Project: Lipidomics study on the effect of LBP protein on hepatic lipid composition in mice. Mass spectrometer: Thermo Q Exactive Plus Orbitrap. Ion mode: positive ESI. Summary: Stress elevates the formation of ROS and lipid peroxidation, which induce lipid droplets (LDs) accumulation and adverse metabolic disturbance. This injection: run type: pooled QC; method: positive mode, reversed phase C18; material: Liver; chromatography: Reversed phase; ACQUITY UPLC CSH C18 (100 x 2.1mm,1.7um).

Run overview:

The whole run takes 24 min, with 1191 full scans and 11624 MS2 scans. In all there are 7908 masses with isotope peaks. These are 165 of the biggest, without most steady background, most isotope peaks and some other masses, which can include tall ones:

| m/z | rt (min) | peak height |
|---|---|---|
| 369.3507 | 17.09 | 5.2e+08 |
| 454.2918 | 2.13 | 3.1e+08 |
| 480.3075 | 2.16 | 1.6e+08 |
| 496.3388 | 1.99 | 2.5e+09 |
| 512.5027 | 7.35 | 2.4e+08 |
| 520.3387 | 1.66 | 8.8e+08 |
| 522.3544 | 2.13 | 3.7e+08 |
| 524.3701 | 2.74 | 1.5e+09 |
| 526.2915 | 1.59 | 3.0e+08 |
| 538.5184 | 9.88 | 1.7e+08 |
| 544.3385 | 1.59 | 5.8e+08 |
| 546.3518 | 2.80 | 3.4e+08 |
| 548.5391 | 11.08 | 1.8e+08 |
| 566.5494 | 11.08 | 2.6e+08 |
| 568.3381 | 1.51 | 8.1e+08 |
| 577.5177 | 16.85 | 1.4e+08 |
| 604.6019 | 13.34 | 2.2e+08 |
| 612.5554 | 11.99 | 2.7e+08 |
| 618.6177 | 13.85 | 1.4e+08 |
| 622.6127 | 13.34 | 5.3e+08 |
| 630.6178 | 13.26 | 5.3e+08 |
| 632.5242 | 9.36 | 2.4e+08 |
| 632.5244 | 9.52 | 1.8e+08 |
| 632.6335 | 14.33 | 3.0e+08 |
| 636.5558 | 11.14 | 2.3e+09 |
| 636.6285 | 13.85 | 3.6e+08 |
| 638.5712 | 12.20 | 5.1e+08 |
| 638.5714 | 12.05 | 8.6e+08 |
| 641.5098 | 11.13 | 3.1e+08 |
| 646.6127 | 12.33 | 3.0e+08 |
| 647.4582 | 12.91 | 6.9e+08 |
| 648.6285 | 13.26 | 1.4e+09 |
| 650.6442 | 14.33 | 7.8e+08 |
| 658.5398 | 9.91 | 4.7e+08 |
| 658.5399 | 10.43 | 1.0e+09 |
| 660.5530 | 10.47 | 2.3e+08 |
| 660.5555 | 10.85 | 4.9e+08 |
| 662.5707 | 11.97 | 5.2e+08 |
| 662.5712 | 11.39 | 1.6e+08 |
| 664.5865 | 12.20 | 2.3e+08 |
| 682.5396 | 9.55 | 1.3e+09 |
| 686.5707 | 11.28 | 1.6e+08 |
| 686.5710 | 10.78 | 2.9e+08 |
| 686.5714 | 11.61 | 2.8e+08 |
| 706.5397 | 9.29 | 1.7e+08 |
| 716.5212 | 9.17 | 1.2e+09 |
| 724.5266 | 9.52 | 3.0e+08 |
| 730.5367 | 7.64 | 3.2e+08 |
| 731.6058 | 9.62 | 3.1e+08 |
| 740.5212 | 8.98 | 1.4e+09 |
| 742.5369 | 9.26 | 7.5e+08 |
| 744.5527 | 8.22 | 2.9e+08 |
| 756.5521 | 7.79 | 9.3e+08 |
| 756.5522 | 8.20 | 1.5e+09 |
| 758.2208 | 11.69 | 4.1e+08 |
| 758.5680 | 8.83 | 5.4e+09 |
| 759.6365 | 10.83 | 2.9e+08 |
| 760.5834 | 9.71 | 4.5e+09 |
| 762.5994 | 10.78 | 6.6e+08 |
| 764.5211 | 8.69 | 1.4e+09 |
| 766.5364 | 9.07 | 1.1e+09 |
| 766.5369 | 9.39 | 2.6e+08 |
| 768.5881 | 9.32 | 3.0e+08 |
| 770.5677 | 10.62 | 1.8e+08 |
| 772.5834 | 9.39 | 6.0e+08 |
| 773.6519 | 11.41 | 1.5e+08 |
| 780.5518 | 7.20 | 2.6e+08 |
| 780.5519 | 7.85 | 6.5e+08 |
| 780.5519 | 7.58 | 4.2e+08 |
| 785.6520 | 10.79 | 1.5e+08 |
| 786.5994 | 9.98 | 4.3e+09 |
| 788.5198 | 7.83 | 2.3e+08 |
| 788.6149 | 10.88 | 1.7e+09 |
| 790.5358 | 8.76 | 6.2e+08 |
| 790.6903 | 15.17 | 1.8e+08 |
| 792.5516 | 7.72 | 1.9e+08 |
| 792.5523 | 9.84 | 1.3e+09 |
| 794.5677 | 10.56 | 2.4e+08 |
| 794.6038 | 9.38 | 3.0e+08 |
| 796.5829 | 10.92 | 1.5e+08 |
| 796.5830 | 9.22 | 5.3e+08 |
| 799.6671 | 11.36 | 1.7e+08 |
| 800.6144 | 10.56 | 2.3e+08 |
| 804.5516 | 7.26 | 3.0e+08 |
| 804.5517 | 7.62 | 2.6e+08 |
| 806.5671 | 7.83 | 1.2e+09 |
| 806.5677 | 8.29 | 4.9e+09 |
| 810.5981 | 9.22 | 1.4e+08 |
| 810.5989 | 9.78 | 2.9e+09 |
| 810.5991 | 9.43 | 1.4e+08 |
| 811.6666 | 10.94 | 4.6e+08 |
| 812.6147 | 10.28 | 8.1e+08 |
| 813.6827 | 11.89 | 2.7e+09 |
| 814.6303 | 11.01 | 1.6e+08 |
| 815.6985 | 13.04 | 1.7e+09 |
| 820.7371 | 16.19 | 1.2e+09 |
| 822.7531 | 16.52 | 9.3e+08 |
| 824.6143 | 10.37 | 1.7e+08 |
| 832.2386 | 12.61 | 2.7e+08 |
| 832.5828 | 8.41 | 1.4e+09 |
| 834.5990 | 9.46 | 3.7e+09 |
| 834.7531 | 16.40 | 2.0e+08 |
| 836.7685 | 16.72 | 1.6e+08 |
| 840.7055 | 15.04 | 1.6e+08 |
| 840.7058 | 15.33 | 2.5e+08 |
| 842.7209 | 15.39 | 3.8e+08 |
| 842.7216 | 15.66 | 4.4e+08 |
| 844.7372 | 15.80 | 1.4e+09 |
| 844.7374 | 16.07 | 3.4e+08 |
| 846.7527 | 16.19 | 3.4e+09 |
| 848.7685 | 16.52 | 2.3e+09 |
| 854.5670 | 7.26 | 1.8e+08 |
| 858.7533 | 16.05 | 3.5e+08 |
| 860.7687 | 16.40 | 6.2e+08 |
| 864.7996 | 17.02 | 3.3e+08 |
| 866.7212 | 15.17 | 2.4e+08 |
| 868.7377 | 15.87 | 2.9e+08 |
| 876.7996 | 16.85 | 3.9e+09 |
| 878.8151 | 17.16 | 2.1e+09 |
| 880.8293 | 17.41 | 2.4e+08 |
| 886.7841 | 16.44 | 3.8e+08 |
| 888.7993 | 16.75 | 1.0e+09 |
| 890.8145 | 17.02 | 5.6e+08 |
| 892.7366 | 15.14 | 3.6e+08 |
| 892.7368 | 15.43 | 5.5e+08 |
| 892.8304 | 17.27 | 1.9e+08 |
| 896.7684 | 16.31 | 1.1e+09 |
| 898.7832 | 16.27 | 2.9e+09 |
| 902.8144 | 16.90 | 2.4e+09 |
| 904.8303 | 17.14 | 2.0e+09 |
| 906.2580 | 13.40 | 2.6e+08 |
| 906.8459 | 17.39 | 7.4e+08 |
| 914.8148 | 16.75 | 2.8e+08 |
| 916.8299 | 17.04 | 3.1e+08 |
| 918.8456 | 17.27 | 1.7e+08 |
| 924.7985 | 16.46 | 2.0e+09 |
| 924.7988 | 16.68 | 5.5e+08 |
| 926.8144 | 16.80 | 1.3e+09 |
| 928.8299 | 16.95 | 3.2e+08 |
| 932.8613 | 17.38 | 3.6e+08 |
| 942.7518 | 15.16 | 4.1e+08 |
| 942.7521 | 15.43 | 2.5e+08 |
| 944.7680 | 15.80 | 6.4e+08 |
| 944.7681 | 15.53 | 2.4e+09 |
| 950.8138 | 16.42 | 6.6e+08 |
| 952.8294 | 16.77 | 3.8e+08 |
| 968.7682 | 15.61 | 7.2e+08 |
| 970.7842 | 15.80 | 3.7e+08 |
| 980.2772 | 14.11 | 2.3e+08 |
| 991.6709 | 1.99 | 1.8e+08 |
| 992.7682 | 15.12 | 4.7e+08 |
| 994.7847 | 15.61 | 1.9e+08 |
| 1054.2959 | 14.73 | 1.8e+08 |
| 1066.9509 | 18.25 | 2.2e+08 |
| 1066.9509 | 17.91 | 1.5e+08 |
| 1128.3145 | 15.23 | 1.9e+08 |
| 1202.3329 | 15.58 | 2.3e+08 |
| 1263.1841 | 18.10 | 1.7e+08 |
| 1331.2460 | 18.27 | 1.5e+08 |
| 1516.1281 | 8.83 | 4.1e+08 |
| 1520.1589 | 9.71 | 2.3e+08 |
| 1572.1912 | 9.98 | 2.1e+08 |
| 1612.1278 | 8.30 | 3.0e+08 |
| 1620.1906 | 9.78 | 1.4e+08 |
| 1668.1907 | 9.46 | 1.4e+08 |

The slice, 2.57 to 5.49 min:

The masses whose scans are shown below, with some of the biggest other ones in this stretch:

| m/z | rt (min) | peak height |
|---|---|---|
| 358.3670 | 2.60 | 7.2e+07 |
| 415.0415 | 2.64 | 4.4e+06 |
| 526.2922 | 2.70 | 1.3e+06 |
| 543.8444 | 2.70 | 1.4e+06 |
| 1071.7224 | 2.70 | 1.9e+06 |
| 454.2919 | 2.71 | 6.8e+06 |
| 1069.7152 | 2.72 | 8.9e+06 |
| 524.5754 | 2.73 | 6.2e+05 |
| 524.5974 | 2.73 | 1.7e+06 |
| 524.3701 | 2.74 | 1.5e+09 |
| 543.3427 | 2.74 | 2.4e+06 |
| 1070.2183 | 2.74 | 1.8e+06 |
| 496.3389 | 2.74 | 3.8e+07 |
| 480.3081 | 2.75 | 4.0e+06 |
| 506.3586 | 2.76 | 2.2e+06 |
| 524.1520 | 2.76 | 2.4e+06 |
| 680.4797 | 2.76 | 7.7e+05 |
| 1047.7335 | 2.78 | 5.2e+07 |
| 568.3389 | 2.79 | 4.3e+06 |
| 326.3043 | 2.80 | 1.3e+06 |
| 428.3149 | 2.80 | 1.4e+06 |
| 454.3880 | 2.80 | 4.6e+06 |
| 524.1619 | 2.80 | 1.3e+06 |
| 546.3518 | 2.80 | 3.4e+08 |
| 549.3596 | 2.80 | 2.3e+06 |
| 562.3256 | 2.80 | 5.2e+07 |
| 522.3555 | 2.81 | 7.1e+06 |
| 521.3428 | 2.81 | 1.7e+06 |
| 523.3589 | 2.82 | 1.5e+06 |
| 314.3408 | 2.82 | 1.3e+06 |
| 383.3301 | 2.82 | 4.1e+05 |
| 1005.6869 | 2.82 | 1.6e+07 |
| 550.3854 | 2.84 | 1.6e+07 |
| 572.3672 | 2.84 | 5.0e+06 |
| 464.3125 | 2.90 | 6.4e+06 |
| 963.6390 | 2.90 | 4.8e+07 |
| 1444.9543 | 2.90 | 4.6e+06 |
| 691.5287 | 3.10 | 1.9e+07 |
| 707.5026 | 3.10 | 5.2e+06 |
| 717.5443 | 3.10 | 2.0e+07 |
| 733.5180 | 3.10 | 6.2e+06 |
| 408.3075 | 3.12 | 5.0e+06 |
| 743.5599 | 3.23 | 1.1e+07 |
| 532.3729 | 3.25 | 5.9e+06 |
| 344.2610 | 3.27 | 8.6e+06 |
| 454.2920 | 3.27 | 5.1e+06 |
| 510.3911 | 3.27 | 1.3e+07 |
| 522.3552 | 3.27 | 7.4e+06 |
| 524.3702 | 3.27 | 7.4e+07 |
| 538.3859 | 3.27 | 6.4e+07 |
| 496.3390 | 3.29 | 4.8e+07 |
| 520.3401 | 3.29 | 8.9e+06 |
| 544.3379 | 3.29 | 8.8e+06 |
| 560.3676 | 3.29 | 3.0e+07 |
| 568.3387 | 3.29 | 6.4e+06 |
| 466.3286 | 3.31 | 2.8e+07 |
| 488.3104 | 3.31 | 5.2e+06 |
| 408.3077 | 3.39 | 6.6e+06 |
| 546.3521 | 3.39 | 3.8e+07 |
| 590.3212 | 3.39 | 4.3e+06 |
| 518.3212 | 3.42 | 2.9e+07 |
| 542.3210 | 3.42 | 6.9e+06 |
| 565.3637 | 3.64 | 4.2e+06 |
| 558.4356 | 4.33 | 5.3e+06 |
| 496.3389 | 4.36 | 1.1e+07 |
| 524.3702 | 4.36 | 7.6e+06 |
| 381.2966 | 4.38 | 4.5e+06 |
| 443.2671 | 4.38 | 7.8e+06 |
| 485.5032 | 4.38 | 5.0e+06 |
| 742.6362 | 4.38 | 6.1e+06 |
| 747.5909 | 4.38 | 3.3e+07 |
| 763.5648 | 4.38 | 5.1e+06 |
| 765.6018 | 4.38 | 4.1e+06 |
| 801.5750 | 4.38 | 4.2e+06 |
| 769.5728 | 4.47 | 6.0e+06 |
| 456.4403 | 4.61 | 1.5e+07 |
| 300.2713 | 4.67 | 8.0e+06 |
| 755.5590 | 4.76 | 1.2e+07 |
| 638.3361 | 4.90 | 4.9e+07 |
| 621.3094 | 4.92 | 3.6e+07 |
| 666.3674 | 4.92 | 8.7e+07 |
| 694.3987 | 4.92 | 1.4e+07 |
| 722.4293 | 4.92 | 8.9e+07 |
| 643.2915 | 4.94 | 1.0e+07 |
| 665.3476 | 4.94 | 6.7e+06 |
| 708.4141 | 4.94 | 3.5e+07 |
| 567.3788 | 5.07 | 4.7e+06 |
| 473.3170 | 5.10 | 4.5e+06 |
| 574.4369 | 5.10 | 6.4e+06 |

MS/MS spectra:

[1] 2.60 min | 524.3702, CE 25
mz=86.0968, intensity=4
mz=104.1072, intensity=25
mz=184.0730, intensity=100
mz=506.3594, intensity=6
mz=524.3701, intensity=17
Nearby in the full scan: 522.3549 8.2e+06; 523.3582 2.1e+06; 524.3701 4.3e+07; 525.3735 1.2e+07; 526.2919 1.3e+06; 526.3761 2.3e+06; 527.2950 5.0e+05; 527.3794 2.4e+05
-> lysophosphatidylcholine; LPC 18:0; C26H54NO7P; [M+H]+.
Peaks:
  104.1072 C5H14NO+
  184.0730 C5H15NO4P+
  506.3594 C26H53NO6P+ (loss of H2O)
  524.3701 C26H55NO7P+ precursor

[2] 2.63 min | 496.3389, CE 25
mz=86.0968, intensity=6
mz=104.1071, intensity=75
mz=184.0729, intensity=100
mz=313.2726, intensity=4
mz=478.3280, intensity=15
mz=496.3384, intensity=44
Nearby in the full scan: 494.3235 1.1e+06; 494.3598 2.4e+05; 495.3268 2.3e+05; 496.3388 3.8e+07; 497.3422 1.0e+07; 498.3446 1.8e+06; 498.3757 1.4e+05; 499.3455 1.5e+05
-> Level 3: LPC 16:0 | C24H50NO7P | [M+H]+.
Peaks:
  86.0968 C5H12N+
  104.1071 C5H14NO+
  184.0729 C5H15NO4P+
  496.3384 C24H51NO7P+ precursor

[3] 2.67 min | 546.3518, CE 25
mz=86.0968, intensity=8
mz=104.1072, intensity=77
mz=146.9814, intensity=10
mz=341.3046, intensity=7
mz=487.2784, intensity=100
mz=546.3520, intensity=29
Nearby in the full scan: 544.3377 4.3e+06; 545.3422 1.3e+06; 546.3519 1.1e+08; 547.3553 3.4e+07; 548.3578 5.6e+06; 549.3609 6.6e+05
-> Appears at about the same time as scan 1, and the two masses fit one molecule, C26H54NO7P, as [M+H]+ there and [M+Na]+ here. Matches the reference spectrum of LPC 18:0: C26H54NO7P, ion [M+Na]+. Branching and the place of the chain on the backbone are not determined.
Peaks:
  104.1072 C5H14NO+
  146.9814 C2H5NaO4P+
  341.3046 C21H41O3+
  487.2784 C23H45NaO7P+ (loss of C3H9N)
  546.3520 C26H54NNaO7P+ precursor

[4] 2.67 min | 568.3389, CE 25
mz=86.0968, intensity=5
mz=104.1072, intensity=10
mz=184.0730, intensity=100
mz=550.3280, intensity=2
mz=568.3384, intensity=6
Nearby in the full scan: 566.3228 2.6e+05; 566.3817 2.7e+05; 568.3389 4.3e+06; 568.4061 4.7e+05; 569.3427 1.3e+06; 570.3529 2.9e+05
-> LPC 22:6, C30H50NO7P, [M+H]+; lysophosphatidylcholine by its class-specific fragments. Double-bond position and branching are not determined.
Peaks:
  86.0968 C5H12N+
  104.1072 C5H14NO+
  184.0730 C5H15NO4P+
  568.3384 C30H51NO7P+ precursor

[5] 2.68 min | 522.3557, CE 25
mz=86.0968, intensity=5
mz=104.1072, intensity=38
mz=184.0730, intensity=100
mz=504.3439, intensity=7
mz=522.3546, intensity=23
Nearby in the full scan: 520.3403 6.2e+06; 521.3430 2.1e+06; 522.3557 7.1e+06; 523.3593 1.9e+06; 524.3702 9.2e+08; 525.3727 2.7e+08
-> Fragments are those of a lysophosphatidylcholine. Mass fits LPC 18:1, C26H52NO7P, as [M+H]+. Double-bond position and branching are not determined.
Peaks:
  86.0968 C5H12N+
  104.1072 C5H14NO+
  184.0730 C5H15NO4P+
  504.3439 C26H51NO6P+ (loss of H2O)
  522.3546 C26H53NO7P+ precursor

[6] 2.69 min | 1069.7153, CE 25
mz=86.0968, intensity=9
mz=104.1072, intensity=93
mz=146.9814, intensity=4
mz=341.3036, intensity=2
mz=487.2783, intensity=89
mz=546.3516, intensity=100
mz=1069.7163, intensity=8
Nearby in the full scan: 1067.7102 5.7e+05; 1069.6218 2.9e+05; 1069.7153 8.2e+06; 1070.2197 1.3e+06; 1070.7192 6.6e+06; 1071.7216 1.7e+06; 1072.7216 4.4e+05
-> Comes out with scan 1, and the two masses fit one molecule, C26H54NO7P, as [M+H]+ there and [2M+Na]+ here. That would make the ion C52H108N2NaO14P2+.
Peaks:
  86.0968 C5H12N+
  104.1072 C5H14NO+
  1069.7163 C52H108N2NaO14P2+ precursor

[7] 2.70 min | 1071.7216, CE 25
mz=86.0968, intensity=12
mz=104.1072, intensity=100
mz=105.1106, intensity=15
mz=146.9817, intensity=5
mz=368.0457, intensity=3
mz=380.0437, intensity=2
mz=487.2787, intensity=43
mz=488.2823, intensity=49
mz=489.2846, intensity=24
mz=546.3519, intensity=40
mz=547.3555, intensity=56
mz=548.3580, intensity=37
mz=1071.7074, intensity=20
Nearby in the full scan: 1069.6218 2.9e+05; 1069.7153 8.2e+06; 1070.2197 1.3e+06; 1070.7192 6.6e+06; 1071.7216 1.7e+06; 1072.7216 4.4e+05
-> Ion formula C52H108N2NaO14P2+; adduct and structure open. The selected precursor is its M+2 isotope peak. (p = 0.95)

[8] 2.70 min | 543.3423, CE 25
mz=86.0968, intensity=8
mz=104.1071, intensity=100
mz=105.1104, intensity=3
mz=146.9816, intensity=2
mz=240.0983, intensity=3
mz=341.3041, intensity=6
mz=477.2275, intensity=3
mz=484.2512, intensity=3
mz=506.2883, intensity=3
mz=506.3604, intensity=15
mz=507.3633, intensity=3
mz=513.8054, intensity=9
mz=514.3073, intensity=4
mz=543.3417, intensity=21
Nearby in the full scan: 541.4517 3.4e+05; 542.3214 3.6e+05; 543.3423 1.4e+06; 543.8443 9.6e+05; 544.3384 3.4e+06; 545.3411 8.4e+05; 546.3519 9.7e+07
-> By mass alone: 104.1071 C5H14NO+, 86.0968 C5H12N+. Possible markers: 104.1071 (choline).

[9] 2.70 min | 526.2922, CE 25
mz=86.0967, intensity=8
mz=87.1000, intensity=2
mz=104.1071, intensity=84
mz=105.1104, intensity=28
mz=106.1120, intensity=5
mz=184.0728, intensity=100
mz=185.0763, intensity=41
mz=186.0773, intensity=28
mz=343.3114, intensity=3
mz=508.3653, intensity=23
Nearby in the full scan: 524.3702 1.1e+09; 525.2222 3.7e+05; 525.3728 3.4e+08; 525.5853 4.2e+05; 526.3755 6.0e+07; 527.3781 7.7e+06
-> Probably LPE 22:6, C27H44NO7P, as [M+H]+. A better scan would help confirm this. (p = 0.76) The spectrum may be mixed.
Peaks:
  86.0967 C5H12N+
  104.1071 C5H14NO+
  184.0728 C5H15NO4P+

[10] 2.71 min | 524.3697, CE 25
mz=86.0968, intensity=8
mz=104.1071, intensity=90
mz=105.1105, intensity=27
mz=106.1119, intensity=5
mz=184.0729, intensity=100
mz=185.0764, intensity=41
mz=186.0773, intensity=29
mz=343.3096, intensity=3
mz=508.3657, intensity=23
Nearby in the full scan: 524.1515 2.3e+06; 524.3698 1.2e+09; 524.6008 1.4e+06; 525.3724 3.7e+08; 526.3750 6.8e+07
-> Lipid: LPC 18:0 (C26H54NO7P, [M+H]+). The spectrum gives chain length, not branching or attachment site.
Peaks:
  86.0968 C5H12N+
  104.1071 C5H14NO+
  184.0729 C5H15NO4P+

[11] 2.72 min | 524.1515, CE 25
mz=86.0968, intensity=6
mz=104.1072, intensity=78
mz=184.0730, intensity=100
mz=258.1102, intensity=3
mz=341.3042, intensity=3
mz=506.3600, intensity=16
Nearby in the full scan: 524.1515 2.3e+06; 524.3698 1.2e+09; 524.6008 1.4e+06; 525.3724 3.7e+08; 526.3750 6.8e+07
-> Formula candidates: C20H31NO13P+ 0.65; C25H27NNaO10+ 0.33. By mass alone: 104.1072 C5H14NO+, 86.0968 C5H12N+. Possible markers: 104.1072 (choline). The spectrum may be mixed.

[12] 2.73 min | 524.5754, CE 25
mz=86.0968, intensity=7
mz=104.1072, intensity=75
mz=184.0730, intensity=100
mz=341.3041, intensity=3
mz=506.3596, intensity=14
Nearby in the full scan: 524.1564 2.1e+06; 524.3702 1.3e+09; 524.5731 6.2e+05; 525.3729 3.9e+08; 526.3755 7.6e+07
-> By mass alone: 104.1072 C5H14NO+, 86.0968 C5H12N+. Possible markers: 104.1072 (choline). The spectrum may be mixed.

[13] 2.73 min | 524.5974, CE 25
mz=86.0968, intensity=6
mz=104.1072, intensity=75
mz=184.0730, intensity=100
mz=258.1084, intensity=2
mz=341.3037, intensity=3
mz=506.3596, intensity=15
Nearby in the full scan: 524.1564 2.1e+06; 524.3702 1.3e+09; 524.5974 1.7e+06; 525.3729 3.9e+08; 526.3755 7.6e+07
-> By mass alone: 104.1072 C5H14NO+, 86.0968 C5H12N+. Possible markers: 104.1072 (choline). The spectrum may be mixed.

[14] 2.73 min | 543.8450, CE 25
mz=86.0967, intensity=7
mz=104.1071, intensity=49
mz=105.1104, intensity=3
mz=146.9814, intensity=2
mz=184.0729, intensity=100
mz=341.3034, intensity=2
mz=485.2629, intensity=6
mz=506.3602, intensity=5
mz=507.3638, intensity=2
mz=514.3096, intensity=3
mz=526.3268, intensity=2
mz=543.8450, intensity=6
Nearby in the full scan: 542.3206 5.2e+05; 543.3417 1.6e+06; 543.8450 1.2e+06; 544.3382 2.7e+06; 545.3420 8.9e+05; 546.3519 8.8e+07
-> By mass alone: 104.1071 C5H14NO+, 86.0967 C5H12N+. Possible markers: 104.1071 (choline). The spectrum may be mixed.

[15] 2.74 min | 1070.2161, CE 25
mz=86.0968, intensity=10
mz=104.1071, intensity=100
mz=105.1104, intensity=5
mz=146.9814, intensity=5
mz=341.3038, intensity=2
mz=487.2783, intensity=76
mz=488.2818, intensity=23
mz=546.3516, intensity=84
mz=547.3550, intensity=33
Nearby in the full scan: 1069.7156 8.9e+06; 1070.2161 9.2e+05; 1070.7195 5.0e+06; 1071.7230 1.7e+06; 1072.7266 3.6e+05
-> By mass alone: 104.1071 C5H14NO+, 86.0968 C5H12N+. Possible markers: 104.1071 (choline).

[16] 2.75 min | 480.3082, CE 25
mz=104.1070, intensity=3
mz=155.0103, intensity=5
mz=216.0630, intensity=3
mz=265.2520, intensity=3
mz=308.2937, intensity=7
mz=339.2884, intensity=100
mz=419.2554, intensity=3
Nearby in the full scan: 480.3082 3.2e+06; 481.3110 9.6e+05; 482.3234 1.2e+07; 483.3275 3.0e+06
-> Lipid: LPE 18:1 (C23H46NO7P, [M+H]+). The chain is known only by its carbons and double bonds.
Peaks:
  155.0103 C3H8O5P+

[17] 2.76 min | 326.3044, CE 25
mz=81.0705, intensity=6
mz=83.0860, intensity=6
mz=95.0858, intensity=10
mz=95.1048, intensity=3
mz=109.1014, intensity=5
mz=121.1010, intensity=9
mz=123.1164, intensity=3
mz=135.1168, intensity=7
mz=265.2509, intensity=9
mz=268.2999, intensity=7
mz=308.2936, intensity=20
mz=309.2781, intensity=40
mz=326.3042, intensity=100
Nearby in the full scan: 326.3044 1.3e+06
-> A weak lead: NAE 18:1, C20H39NO2, [M+H]+. (p = 0.51).
Peaks:
  81.0705 C6H9+
  83.0860 C6H11+
  95.0858 C7H11+
  109.1014 C8H13+
  121.1010 C9H13+
  123.1164 C9H15+
  135.1168 C10H15+
  268.2999 C18H38N+ (loss of C2H2O2)
  309.2781 C20H37O2+ (loss of NH3)
  326.3042 C20H40NO2+ precursor

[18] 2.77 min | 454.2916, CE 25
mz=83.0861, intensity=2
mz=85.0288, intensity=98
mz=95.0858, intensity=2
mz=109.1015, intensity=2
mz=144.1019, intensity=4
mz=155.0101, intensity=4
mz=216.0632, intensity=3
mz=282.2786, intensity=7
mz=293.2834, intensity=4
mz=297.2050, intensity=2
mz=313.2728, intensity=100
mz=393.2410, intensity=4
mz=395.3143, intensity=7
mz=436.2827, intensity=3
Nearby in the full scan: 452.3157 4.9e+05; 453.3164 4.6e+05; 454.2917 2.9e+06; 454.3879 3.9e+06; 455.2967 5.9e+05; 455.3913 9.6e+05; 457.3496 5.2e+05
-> Ion formula C21H45NO7P+; adduct and structure open. The spectrum may be mixed.

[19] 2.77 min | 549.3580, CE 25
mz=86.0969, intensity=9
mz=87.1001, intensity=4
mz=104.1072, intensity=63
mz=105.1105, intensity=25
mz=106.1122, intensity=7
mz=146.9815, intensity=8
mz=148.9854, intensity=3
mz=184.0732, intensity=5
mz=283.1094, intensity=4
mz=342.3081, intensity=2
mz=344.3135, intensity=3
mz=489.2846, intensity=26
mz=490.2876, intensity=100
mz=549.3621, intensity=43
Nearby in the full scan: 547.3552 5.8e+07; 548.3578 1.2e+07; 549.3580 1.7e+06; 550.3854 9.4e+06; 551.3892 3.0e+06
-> Mass differences fit C3H9N to 490.2876. By mass alone: 104.1072 C5H14NO+, 86.0969 C5H12N+. Possible markers: 104.1072 (choline).

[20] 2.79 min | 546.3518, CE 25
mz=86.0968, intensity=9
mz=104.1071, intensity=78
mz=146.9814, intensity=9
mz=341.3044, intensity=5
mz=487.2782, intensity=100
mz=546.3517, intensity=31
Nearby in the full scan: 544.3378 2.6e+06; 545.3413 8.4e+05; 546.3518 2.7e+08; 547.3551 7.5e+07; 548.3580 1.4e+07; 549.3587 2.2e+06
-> Appears at about the same time as scan 1, and the two masses fit one molecule, C26H54NO7P, as [M+H]+ there and [M+Na]+ here. Probably LPC 18:0, C26H54NO7P, as [M+Na]+.

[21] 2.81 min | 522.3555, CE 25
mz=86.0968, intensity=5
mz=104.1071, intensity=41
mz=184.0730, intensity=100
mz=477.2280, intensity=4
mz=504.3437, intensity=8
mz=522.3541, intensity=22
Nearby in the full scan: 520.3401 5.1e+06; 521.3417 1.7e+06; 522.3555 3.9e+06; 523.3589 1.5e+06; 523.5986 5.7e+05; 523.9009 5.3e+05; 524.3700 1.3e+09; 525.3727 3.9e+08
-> Lipid: LPC 18:1 (C26H52NO7P, [M+H]+). The chain is known only by its carbons and double bonds.
Peaks:
  86.0968 C5H12N+
  104.1071 C5H14NO+
  184.0730 C5H15NO4P+
  504.3437 C26H51NO6P+ (loss of H2O)
  522.3541 C26H53NO7P+ precursor

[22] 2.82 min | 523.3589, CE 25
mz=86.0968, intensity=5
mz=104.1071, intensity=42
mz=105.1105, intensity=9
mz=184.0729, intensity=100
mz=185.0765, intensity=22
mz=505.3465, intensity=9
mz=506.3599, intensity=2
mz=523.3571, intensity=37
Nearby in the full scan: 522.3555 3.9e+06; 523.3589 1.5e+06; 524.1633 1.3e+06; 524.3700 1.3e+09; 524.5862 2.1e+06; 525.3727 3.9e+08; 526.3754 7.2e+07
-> Ion formula C26H53NO7P+; adduct and structure open. The selected precursor is its M+1 isotope peak. (p = 0.96)

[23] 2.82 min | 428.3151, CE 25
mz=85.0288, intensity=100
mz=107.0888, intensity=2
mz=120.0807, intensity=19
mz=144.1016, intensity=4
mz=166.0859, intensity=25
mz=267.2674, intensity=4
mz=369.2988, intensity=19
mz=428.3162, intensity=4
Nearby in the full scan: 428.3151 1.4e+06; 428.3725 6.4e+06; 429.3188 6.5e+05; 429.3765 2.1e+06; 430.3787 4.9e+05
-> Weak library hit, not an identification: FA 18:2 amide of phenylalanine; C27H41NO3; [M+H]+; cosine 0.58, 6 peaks. Formula candidates: C27H42NO3+ 0.91. The first would be C27H41NO3 as [M+H]+. Assuming C27H42NO3+: assigned product ions: 166.0859 C9H12NO2+, 120.0807 C8H10N+, 85.0288 C4H5O2+. The spectrum may be mixed.

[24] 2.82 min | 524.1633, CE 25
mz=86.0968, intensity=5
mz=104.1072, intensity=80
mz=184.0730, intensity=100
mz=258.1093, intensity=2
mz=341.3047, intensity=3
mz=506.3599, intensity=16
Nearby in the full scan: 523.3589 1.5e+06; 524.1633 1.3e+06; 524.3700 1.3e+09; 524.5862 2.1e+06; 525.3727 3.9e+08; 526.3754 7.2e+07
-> Formula candidates: C24H27N3NaO9+ 0.30. By mass alone: 104.1072 C5H14NO+, 86.0968 C5H12N+. Possible markers: 104.1072 (choline). The spectrum may be mixed.

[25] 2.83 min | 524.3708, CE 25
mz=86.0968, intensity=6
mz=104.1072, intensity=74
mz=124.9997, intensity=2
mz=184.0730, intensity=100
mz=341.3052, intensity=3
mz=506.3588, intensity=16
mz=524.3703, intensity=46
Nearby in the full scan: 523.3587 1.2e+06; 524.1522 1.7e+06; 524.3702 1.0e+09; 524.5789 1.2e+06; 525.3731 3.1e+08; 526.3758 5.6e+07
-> Lipid: LPC 18:0 (C26H54NO7P, [M+H]+). Branching and the place of the chain on the backbone are not determined.
Peaks:
  86.0968 C5H12N+
  104.1072 C5H14NO+
  184.0730 C5H15NO4P+
  524.3703 C26H55NO7P+ precursor

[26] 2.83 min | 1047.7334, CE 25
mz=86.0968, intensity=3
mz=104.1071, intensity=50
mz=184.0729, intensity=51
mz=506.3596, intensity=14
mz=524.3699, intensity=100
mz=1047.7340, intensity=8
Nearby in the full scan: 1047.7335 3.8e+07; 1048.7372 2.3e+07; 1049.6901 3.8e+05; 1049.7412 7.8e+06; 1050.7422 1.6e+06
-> This mass peaks at the same time as that of scan 1, and together they fit one molecule, C26H54NO7P, as [M+H]+ there and [2M+H]+ here. That would make the ion C52H109N2O14P2+.
Peaks:
  104.1071 C5H14NO+
  184.0729 C5H15NO4P+
  506.3596 C26H53NO6P+
  1047.7340 C52H109N2O14P2+ precursor

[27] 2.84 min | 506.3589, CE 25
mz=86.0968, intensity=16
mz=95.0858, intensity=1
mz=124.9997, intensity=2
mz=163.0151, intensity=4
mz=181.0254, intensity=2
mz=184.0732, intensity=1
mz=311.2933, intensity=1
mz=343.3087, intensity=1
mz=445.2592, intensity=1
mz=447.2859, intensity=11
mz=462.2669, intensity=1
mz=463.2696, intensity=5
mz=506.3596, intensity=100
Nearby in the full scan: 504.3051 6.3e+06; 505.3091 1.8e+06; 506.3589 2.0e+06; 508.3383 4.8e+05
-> Ion formula C26H53NO6P+; adduct and structure open. (p = 1.00).
Peaks:
  86.0968 C5H12N+
  124.9997 C2H6O4P+
  163.0151 C5H8O4P+
  184.0732 C5H15NO4P+
  506.3596 C26H53NO6P+ precursor

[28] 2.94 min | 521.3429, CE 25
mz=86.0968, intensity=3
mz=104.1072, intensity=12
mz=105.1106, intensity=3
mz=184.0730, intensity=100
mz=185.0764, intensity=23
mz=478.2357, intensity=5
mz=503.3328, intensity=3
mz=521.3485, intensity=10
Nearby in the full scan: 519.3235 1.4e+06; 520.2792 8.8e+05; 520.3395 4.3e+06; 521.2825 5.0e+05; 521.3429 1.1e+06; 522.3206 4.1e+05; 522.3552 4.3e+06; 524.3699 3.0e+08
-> A weak lead: LPC 18:2, C26H50NO7P, [M+H]+. The selected precursor is its M+1 isotope peak. (p = 0.65)

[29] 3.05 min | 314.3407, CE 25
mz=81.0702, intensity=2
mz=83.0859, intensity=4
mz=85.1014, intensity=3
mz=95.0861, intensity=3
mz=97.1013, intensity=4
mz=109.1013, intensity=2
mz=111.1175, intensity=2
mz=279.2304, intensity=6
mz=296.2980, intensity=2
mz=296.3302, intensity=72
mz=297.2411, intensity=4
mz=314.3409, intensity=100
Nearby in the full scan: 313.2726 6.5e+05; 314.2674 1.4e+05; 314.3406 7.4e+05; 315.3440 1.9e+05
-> Ion formula C20H44NO+; adduct and structure open. A better scan would help confirm this.

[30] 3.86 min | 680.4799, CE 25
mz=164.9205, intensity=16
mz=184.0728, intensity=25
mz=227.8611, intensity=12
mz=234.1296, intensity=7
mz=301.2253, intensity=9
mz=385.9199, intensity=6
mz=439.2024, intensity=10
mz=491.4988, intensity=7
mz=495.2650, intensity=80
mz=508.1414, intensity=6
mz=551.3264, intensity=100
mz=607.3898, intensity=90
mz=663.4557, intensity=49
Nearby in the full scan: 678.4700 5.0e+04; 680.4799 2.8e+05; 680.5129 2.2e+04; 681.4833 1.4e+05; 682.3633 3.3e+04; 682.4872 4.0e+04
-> Ion formula C42H67NO4P+; adduct and structure open. (p = 0.91).
Peaks:
  184.0728 C5H15NO4P+
  439.2024 C26H32O4P+
  495.2650 C30H40O4P+ (loss of C12H27N)
  607.3898 C38H56O4P+ (loss of C4H11N)
  663.4557 C42H64O4P+ (loss of NH3)

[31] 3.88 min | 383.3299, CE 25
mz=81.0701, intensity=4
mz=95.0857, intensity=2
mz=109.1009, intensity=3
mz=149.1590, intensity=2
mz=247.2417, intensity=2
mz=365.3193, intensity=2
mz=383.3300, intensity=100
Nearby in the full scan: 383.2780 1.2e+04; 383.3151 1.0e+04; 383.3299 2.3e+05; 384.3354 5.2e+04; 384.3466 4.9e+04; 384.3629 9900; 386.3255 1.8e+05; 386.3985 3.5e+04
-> Ion formula C27H43O+; adduct and structure open. (p = 1.00).
Peaks:
  81.0701 C6H9+
  95.0857 C7H11+
  109.1009 C8H13+
  247.2417 C18H31+ (loss of C9H12O)
  383.3300 C27H43O+ precursor

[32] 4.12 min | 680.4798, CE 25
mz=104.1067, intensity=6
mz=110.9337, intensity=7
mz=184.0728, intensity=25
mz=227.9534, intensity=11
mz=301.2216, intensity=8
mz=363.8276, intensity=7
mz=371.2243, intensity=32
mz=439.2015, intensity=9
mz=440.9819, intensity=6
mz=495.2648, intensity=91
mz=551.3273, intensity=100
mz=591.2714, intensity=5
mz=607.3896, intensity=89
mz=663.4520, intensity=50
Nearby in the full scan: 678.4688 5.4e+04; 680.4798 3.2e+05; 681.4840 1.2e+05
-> Ion formula C42H67NO4P+; adduct and structure open. (p = 0.91).
Peaks:
  184.0728 C5H15NO4P+
  495.2648 C30H40O4P+ (loss of C12H27N)
  551.3273 C34H48O4P+ (loss of C8H19N)

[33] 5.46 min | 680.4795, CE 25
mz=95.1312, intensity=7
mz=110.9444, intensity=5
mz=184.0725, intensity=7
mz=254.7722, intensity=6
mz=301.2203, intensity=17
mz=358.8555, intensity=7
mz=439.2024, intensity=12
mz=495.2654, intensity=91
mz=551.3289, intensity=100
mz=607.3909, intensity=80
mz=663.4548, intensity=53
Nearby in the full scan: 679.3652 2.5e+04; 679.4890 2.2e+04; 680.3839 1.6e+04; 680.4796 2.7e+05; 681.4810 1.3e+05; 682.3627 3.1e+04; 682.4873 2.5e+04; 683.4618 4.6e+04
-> [M+NH4]+ of C42H63O4P; probably Tris(2,4-di-tert-butylphenyl)phosphate, CC(C)(C)c1ccc(OP(=O)(Oc2ccc(C(C)(C)C)cc2C(C)(C)C)Oc2ccc(C(C)(C)C)cc2C(C)(C)C)c(C(C)(C)C)c1 or a near isomer. (p = 0.75). Likely class: Organic phosphoric acids and derivatives.
Peaks:
  439.2024 C26H32O4P+
  495.2654 C30H40O4P+ (loss of C12H27N)
  551.3289 C34H48O4P+ (loss of C8H19N)
  607.3909 C38H56O4P+ (loss of C4H11N)
  663.4548 C42H64O4P+ (loss of NH3)
Structure candidates for C42H63O4P [M+NH4]+, most likely first:
  0.35 Tris(2,4-di-tert-butylphenyl)phosphate, CC(C)(C)c1ccc(OP(=O)(Oc2ccc(C(C)(C)C)cc2C(C)(C)C)Oc2ccc(C(C)(C)C)cc2C(C)(C)C)c(C(C)(C)C)c1
  0.04 tris(3,5-ditert-butylphenyl) phosphate, CC(C)(C)c1cc(OP(=O)(Oc2cc(C(C)(C)C)cc(C(C)(C)C)c2)Oc2cc(C(C)(C)C)cc(C(C)(C)C)c2)cc(C(C)(C)C)c1
  0.61 none of these

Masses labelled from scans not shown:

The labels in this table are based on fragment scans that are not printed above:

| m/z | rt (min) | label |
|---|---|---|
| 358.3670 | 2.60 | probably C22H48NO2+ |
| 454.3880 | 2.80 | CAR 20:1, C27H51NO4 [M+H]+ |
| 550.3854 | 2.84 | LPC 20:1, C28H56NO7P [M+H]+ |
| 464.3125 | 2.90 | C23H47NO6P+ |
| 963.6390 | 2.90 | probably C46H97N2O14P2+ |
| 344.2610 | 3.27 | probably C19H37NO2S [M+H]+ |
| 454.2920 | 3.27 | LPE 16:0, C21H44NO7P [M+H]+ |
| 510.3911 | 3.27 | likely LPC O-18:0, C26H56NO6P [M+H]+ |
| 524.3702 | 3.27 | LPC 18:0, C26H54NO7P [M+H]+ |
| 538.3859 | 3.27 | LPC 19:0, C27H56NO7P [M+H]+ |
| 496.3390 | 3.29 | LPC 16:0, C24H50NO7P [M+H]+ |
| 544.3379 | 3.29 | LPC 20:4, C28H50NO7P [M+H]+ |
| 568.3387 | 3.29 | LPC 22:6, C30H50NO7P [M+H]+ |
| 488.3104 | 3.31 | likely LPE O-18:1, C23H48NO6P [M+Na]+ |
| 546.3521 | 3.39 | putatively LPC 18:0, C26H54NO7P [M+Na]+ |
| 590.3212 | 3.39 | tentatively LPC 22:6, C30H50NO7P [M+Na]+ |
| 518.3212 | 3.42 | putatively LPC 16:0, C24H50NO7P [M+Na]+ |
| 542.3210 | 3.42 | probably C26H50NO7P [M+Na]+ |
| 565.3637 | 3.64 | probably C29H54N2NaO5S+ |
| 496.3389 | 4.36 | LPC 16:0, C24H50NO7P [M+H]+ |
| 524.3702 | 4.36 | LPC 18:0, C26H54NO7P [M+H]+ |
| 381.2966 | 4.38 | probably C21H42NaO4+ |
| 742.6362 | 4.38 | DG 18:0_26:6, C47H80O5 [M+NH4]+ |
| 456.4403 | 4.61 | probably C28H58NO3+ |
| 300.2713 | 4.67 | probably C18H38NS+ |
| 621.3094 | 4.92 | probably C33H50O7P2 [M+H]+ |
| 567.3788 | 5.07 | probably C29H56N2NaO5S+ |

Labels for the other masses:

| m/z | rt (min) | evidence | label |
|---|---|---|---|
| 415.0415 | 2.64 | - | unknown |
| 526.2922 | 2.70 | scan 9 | likely LPE 22:6, C27H44NO7P [M+H]+ (the spectrum may be mixed) |
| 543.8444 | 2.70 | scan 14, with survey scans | probably an isotope peak of 543.3427 |
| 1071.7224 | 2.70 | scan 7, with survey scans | probably an isotope peak of 1069.7152 |
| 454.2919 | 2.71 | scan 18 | probably C21H45NO7P+ (the spectrum may be mixed) |
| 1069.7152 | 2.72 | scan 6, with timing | probably [2M+Na]+ of the molecule that gives 524.3701 (LPC 18:0) |
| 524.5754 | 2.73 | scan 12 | unknown |
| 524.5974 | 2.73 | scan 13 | unknown |
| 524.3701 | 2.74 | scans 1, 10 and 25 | LPC 18:0, C26H54NO7P [M+H]+ |
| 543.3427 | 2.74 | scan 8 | unknown |
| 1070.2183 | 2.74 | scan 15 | unknown |
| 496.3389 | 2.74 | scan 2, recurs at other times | LPC 16:0, C24H50NO7P [M+H]+ (perhaps background, or a peak's tail) |
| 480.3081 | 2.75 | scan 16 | LPE 18:1, C23H46NO7P [M+H]+ |
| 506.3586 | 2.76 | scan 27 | C26H53NO6P+ |
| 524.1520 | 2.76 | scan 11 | unknown |
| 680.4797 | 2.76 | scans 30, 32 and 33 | likely Tris(2,4-di-tert-butylphenyl)phosphate or an isomer, C42H63O4P [M+NH4]+, usually a lab contaminant |
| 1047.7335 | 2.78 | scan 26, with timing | probably [2M+H]+ of the molecule that gives 524.3701 (LPC 18:0) |
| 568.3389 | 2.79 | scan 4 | LPC 22:6, C30H50NO7P [M+H]+ |
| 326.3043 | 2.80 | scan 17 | tentatively NAE 18:1, C20H39NO2 [M+H]+ |
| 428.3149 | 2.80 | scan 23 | unknown |
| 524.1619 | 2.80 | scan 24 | unknown |
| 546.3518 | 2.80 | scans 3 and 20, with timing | probably [M+Na]+ of the molecule that gives 524.3701 (LPC 18:0) |
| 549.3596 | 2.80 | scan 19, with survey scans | probably an isotope peak of 546.3518 |
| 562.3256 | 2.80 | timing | probably [M+K]+ of the molecule that gives 524.3701 (LPC 18:0) |
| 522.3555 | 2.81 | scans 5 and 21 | LPC 18:1, C26H52NO7P [M+H]+ |
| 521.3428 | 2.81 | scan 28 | perhaps an isotope peak of C26H51NO7P+ |
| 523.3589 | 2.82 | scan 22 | perhaps an isotope peak of C26H53NO7P+ |
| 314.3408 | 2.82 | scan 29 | probably C20H44NO+ |
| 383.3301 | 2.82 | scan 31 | C27H43O+ |
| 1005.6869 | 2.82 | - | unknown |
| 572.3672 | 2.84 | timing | probably [M+Na]+ of the molecule that gives 550.3854 (LPC 20:1) |
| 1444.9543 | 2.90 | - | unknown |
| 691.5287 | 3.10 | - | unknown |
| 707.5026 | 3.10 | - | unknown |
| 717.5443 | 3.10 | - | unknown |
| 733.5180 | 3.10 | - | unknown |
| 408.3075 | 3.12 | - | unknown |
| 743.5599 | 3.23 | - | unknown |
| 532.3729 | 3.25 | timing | probably [M+Na]+ of the molecule that gives 510.3911 (likely LPC O-18:0) |
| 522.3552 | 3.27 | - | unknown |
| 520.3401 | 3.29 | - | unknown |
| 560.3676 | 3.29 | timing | probably [M+Na]+ of the molecule that gives 538.3859 (LPC 19:0) |
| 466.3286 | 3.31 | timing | probably [M+H]+ of the molecule that gives 488.3104 (likely LPE O-18:1) |
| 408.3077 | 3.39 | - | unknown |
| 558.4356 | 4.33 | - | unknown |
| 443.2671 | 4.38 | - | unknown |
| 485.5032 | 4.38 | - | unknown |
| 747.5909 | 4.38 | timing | probably [M+Na]+ of the molecule that gives 742.6362 (DG 18:0_26:6) |
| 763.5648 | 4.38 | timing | probably [M+K]+ of the molecule that gives 742.6362 (DG 18:0_26:6) |
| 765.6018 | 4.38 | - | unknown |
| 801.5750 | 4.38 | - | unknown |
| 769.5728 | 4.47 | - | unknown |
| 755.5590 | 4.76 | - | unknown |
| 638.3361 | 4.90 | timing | probably [M+NH4]+ of the molecule that gives 621.3094 (C33H50O7P2) |
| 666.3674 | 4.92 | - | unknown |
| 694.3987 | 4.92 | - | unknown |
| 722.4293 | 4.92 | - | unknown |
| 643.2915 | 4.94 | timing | probably [M+Na]+ of the molecule that gives 621.3094 (C33H50O7P2) |
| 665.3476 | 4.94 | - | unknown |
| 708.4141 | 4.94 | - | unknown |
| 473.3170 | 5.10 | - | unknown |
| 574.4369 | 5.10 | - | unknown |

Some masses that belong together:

- At 2.74 min, 5 masses probably come from one molecule, LPC 18:0 (C26H54NO7P): 524.3701 [M+H]+, 546.3518 [M+Na]+, 562.3256 [M+K]+, 1047.7335 [2M+H]+ and 1069.7152 [2M+Na]+.
- At 2.84 min, 2 masses probably come from one molecule, LPC 20:1 (C28H56NO7P): 550.3854 [M+H]+ and 572.3672 [M+Na]+.
- At 3.27 min, 2 masses probably come from one molecule, LPC 19:0 (C27H56NO7P): 538.3859 [M+H]+ and 560.3676 [M+Na]+.
- At 3.27 min, 2 masses probably come from one molecule, likely LPC O-18:0 (C26H56NO6P): 510.3911 [M+H]+ and 532.3729 [M+Na]+.
- At 3.31 min, 2 masses probably come from one molecule, likely LPE O-18:1 (C23H48NO6P): 488.3104 [M+Na]+ and 466.3286 [M+H]+.
- At 4.38 min, 3 masses probably come from one molecule, DG 18:0_26:6 (C47H80O5): 742.6362 [M+NH4]+, 747.5909 [M+Na]+ and 763.5648 [M+K]+.
- At 4.92 min, 3 masses probably come from one molecule, C33H50O7P2: 621.3094 [M+H]+, 643.2915 [M+Na]+ and 638.3361 [M+NH4]+.